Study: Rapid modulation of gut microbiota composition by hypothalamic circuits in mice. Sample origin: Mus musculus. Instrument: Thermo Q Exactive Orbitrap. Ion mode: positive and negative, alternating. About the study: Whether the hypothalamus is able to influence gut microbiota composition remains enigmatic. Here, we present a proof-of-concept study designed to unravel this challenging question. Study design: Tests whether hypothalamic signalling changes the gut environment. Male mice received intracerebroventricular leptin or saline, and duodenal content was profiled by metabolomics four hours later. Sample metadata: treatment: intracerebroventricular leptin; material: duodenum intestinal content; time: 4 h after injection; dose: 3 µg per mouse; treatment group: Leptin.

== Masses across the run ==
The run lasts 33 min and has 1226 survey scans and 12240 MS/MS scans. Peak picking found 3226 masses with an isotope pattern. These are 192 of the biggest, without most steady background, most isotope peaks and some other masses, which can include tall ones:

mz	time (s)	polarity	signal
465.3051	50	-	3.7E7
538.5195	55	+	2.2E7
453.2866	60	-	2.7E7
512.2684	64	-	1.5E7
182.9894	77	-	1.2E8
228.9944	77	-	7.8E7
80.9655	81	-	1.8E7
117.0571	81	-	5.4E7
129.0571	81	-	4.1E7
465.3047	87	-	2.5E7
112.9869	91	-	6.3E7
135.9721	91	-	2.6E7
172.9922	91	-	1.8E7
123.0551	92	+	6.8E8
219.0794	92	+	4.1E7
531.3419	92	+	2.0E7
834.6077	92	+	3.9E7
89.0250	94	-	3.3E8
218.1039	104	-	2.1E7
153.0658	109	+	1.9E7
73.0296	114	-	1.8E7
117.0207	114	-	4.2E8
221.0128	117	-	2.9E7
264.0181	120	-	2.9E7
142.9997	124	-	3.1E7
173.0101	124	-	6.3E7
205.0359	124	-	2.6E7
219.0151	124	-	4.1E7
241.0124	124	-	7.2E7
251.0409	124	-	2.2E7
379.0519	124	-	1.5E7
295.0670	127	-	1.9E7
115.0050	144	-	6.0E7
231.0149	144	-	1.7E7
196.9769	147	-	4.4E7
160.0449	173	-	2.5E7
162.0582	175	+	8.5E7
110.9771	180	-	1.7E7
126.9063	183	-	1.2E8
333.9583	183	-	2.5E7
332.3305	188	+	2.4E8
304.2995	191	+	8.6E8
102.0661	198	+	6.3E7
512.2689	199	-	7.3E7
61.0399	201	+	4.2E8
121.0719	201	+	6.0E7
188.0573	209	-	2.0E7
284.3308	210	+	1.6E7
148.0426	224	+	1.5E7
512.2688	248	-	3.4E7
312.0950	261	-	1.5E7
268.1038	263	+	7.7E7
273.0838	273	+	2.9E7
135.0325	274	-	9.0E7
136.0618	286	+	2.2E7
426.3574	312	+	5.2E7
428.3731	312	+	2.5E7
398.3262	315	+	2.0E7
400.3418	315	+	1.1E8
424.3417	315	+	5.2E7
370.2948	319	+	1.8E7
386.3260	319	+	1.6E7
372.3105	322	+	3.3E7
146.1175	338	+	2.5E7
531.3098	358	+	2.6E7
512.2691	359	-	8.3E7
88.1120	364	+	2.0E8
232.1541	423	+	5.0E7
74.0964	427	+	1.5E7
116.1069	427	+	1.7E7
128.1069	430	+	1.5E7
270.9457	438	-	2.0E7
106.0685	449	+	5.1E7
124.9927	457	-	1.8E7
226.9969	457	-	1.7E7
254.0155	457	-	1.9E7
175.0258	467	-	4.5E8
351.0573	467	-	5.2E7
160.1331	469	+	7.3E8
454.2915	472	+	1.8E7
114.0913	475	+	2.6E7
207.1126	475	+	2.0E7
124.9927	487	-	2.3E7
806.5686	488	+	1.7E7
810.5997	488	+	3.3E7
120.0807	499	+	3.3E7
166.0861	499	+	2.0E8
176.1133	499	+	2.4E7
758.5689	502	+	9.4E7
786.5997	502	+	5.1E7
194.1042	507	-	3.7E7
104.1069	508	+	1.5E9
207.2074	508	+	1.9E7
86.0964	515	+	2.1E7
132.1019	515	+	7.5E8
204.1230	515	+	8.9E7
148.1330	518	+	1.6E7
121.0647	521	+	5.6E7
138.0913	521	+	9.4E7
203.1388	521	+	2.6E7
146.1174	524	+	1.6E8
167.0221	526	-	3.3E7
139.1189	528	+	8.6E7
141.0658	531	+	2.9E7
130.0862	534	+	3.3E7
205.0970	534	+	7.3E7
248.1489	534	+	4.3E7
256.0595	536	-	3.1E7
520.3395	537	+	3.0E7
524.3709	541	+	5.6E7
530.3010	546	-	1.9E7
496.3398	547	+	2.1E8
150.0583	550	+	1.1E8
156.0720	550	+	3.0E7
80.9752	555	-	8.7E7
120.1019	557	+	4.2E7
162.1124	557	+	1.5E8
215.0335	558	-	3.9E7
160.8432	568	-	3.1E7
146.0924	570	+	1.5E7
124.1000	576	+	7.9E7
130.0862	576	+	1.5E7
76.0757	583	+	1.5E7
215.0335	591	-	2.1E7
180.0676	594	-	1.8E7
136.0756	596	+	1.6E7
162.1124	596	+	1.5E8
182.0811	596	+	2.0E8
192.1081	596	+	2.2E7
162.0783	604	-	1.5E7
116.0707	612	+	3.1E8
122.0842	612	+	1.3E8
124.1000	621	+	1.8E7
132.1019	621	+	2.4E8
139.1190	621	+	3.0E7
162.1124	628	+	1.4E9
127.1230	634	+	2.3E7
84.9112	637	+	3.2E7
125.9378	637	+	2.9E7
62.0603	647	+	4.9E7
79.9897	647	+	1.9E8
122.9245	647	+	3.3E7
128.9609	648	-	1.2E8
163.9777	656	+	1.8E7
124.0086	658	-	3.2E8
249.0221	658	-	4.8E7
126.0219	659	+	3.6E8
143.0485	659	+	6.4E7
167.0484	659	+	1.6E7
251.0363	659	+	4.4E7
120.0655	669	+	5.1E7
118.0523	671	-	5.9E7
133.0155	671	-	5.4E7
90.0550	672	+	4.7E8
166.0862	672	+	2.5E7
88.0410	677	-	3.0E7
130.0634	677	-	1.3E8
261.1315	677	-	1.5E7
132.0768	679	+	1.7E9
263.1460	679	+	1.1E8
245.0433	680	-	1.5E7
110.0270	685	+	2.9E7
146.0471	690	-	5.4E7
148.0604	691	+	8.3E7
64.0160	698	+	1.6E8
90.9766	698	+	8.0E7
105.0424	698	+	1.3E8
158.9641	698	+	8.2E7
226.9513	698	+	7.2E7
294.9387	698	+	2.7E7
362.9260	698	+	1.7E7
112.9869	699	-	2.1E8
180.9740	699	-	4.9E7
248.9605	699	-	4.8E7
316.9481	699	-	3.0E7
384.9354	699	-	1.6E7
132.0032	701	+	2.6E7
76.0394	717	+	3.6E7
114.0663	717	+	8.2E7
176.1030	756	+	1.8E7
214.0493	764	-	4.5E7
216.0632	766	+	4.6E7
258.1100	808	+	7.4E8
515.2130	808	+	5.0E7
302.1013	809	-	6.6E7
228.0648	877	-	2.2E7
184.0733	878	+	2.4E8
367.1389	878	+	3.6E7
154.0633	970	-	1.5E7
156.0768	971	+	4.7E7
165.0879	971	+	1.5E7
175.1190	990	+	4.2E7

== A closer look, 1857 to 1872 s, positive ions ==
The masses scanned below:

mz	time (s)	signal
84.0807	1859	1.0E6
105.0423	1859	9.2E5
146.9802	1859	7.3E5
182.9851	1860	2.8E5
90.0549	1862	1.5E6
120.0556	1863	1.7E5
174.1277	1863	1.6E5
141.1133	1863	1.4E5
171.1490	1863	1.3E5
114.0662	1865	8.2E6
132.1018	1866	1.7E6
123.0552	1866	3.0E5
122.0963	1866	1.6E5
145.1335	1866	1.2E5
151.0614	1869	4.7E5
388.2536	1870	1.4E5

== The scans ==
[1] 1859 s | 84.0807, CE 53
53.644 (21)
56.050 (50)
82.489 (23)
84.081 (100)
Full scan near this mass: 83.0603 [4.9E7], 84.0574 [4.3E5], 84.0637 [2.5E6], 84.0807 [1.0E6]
Ion C5H10N+, likely [M+H]+ of C5H9N; structure open. A better scan would help confirm this. The spectrum may be mixed.
Ranked candidates for C5H9N [M+H]+:
0.29 Pentanenitrile, CCCCC#N
0.06 1,2,3,6-Tetrahydropyridine, C1=CCNCC1
0.03 2-Methylbutyronitrile, CCC(C)C#N
0.62 other
Annotated peaks:
m/z 84.081 C5H10N+ (precursor)
m/z 56.050 C3H6N+

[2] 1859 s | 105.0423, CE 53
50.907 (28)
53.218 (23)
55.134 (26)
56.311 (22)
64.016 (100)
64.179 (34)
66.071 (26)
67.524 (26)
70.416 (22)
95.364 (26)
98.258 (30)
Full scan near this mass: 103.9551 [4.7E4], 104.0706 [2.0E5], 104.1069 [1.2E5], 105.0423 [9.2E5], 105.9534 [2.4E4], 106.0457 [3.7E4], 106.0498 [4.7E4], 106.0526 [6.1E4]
Best ion formula, uncertain: C4H6N2Na+. Some main peaks are unassigned, so the spectrum may be mixed.

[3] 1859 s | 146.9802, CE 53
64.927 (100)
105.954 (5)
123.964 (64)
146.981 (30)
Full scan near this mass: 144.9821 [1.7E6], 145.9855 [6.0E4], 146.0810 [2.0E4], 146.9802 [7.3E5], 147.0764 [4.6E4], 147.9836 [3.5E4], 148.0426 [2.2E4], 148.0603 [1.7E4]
Likely inorganic or metal-containing ion.

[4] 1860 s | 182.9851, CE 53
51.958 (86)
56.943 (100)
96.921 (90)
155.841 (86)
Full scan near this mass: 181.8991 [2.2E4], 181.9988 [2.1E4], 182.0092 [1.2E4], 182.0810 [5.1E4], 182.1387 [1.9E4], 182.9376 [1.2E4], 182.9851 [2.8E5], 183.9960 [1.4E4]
Likely inorganic or metal-containing ion.

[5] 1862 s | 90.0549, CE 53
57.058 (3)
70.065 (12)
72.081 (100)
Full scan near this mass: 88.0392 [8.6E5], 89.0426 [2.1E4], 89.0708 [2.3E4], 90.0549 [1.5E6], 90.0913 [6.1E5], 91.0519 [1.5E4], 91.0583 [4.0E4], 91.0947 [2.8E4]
Best ion formula, uncertain: C3H8NO2+. Some main peaks are unassigned, so the spectrum may be mixed.

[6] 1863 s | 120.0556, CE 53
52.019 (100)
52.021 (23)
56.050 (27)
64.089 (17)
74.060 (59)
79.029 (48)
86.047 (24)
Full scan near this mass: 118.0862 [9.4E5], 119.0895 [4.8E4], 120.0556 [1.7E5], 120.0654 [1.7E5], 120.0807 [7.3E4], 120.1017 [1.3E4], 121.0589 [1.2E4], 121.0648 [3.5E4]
The ion is C6H6N3+. The spectrum may be mixed.

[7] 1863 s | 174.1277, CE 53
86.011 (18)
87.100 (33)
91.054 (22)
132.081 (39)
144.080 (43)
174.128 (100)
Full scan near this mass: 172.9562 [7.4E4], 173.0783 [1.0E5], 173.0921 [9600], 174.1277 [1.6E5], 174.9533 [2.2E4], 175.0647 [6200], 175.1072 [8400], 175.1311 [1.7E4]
The ion is C12H16N+.
Annotated peaks:
m/z 174.128 C12H16N+ (precursor)
m/z 144.080 C10H10N+
m/z 132.081 C9H10N+
m/z 91.054 C7H7+

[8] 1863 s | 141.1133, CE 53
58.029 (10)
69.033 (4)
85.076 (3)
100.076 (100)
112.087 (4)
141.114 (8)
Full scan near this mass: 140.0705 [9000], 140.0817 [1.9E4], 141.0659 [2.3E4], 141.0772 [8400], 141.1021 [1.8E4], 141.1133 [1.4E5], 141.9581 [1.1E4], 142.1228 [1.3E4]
Best ion formula, uncertain: C6H13N4+. A better scan would help confirm this.

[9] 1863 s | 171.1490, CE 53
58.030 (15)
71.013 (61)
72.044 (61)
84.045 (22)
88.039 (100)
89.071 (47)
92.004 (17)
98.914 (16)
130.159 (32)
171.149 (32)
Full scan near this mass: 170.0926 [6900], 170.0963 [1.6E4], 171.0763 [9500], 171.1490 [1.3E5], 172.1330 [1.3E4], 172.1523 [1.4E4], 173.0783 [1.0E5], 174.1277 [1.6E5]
The ion is C9H19N2O+. A better scan would help confirm this. Some main peaks are unassigned, so the spectrum may be mixed.

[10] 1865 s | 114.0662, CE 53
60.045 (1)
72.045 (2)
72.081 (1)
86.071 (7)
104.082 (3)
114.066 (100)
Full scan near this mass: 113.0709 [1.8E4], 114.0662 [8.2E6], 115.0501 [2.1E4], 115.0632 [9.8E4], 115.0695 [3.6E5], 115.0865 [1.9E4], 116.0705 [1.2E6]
Ion C4H8N3O+, likely [M+H]+ of C4H7N3O; structure open.
Ranked candidates for C4H7N3O [M+H]+:
0.29 Creatinine, Cn1cc(O)nc1N
0.71 other
Annotated peaks:
m/z 114.066 C4H8N3O+ (precursor)
m/z 86.071 C3H8N3+
m/z 72.045 C3H6NO+
m/z 60.045 C2H6NO+

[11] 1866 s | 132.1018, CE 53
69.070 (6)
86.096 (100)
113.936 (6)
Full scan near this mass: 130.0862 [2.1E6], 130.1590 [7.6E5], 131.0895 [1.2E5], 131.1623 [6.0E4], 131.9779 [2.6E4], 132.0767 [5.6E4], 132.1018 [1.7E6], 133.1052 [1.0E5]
Ion C6H14NO2+, likely [M+H]+ of C6H13NO2; structure open. Class: Carboxylic acids and derivatives.
Ranked candidates for C6H13NO2 [M+H]+:
0.34 Leucine, CC(C)CC(N)C(=O)O
0.08 Isoleucine, CCC(C)C(N)C(=O)O
0.04 Norleucine, CCCCC(N)C(=O)O
0.54 other
Annotated peaks:
m/z 86.096 C5H12N+
m/z 69.070 C5H9+

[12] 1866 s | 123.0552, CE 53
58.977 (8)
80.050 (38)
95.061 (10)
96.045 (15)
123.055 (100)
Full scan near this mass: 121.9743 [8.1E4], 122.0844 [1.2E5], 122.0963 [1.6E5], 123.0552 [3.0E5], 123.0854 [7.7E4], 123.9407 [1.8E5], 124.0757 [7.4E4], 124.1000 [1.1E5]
[M+H]+ of C6H6N2O; best candidate, uncertain: Nicotinamide, NC(=O)c1cccnc1. Class: Pyridines and derivatives.
Ranked candidates for C6H6N2O [M+H]+:
0.70 Nicotinamide, NC(=O)c1cccnc1
0.04 Isonicotinamide, NC(=O)c1ccncc1
0.26 other
Annotated peaks:
m/z 123.055 C6H7N2O+ (precursor)
m/z 96.045 C5H6NO+
m/z 95.061 C5H7N2+
m/z 80.050 C5H6N+

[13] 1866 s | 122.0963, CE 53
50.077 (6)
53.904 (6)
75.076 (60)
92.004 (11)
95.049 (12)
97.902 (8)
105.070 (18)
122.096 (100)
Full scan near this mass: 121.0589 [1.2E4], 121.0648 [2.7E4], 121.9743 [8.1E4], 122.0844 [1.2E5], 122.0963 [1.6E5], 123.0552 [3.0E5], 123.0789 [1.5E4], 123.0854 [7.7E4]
The ion is C8H12N+. A better scan would help confirm this. The spectrum may be mixed.

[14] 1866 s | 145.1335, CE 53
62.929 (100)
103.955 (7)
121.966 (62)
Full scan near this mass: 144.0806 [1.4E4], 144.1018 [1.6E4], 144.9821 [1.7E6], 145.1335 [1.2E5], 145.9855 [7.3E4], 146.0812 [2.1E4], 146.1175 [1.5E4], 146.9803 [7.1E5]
The ion is C7H17N2O+. This ion alone may not settle the call. Some main peaks are unassigned, so the spectrum may be mixed. The spectrum may be mixed.

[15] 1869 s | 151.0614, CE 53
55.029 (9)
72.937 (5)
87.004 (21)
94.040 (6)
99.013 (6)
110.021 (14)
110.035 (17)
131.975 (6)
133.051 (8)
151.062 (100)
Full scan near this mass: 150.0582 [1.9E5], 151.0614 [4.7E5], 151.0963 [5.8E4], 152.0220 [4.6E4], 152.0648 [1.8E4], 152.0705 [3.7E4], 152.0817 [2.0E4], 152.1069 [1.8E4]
The ion is C6H7N4O+.

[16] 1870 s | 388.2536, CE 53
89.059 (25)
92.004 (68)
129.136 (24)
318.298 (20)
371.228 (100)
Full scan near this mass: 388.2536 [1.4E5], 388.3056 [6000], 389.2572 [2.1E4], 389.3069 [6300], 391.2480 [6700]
[M+NH4]+ of C16H34O9; best candidate, uncertain: Octaethylene glycol, OCCOCCOCCOCCOCCOCCOCCOCCO. A better scan would help confirm this.
Ranked candidates for C16H34O9 [M+NH4]+:
0.69 Octaethylene glycol, OCCOCCOCCOCCOCCOCCOCCOCCO
0.31 other
Annotated peaks:
m/z 371.228 C16H35O9+
m/z 89.059 C4H9O2+

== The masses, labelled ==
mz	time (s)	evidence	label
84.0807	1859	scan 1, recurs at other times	probably C5H9N [M+H]+ (the spectrum may be mixed) (perhaps background, or a peak's tail)
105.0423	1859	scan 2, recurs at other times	tentatively C4H6N2Na+ (the spectrum may be mixed) (perhaps background, or a peak's tail)
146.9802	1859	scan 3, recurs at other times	probably an inorganic or metal-containing ion (perhaps background, or a peak's tail)
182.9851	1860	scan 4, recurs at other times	probably an inorganic or metal-containing ion (perhaps background, or a peak's tail)
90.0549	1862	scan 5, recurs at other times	tentatively C3H8NO2+ (the spectrum may be mixed) (perhaps background, or a peak's tail)
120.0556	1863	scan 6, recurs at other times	probably C6H6N3+ (the spectrum may be mixed) (perhaps background, or a peak's tail)
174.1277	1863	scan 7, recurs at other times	C12H16N+ (perhaps background, or a peak's tail)
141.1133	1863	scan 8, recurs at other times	tentatively C6H13N4+ (perhaps background, or a peak's tail)
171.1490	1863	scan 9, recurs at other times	probably C9H19N2O+ (the spectrum may be mixed) (perhaps background, or a peak's tail)
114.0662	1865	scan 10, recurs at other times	probably C4H7N3O [M+H]+ (perhaps background, or a peak's tail)
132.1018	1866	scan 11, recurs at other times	probably C6H13NO2 [M+H]+ (perhaps background, or a peak's tail)
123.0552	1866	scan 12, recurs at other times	tentatively Nicotinamide, C6H6N2O [M+H]+ (perhaps background, or a peak's tail)
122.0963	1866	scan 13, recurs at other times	probably C8H12N+ (the spectrum may be mixed) (perhaps background, or a peak's tail)
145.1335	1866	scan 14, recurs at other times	probably C7H17N2O+ (the spectrum may be mixed) (perhaps background, or a peak's tail)
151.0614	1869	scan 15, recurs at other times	probably C6H7N4O+ (perhaps background, or a peak's tail)
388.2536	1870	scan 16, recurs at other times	tentatively Octaethylene glycol, C16H34O9 [M+NH4]+, usually a lab contaminant (perhaps background, or a peak's tail)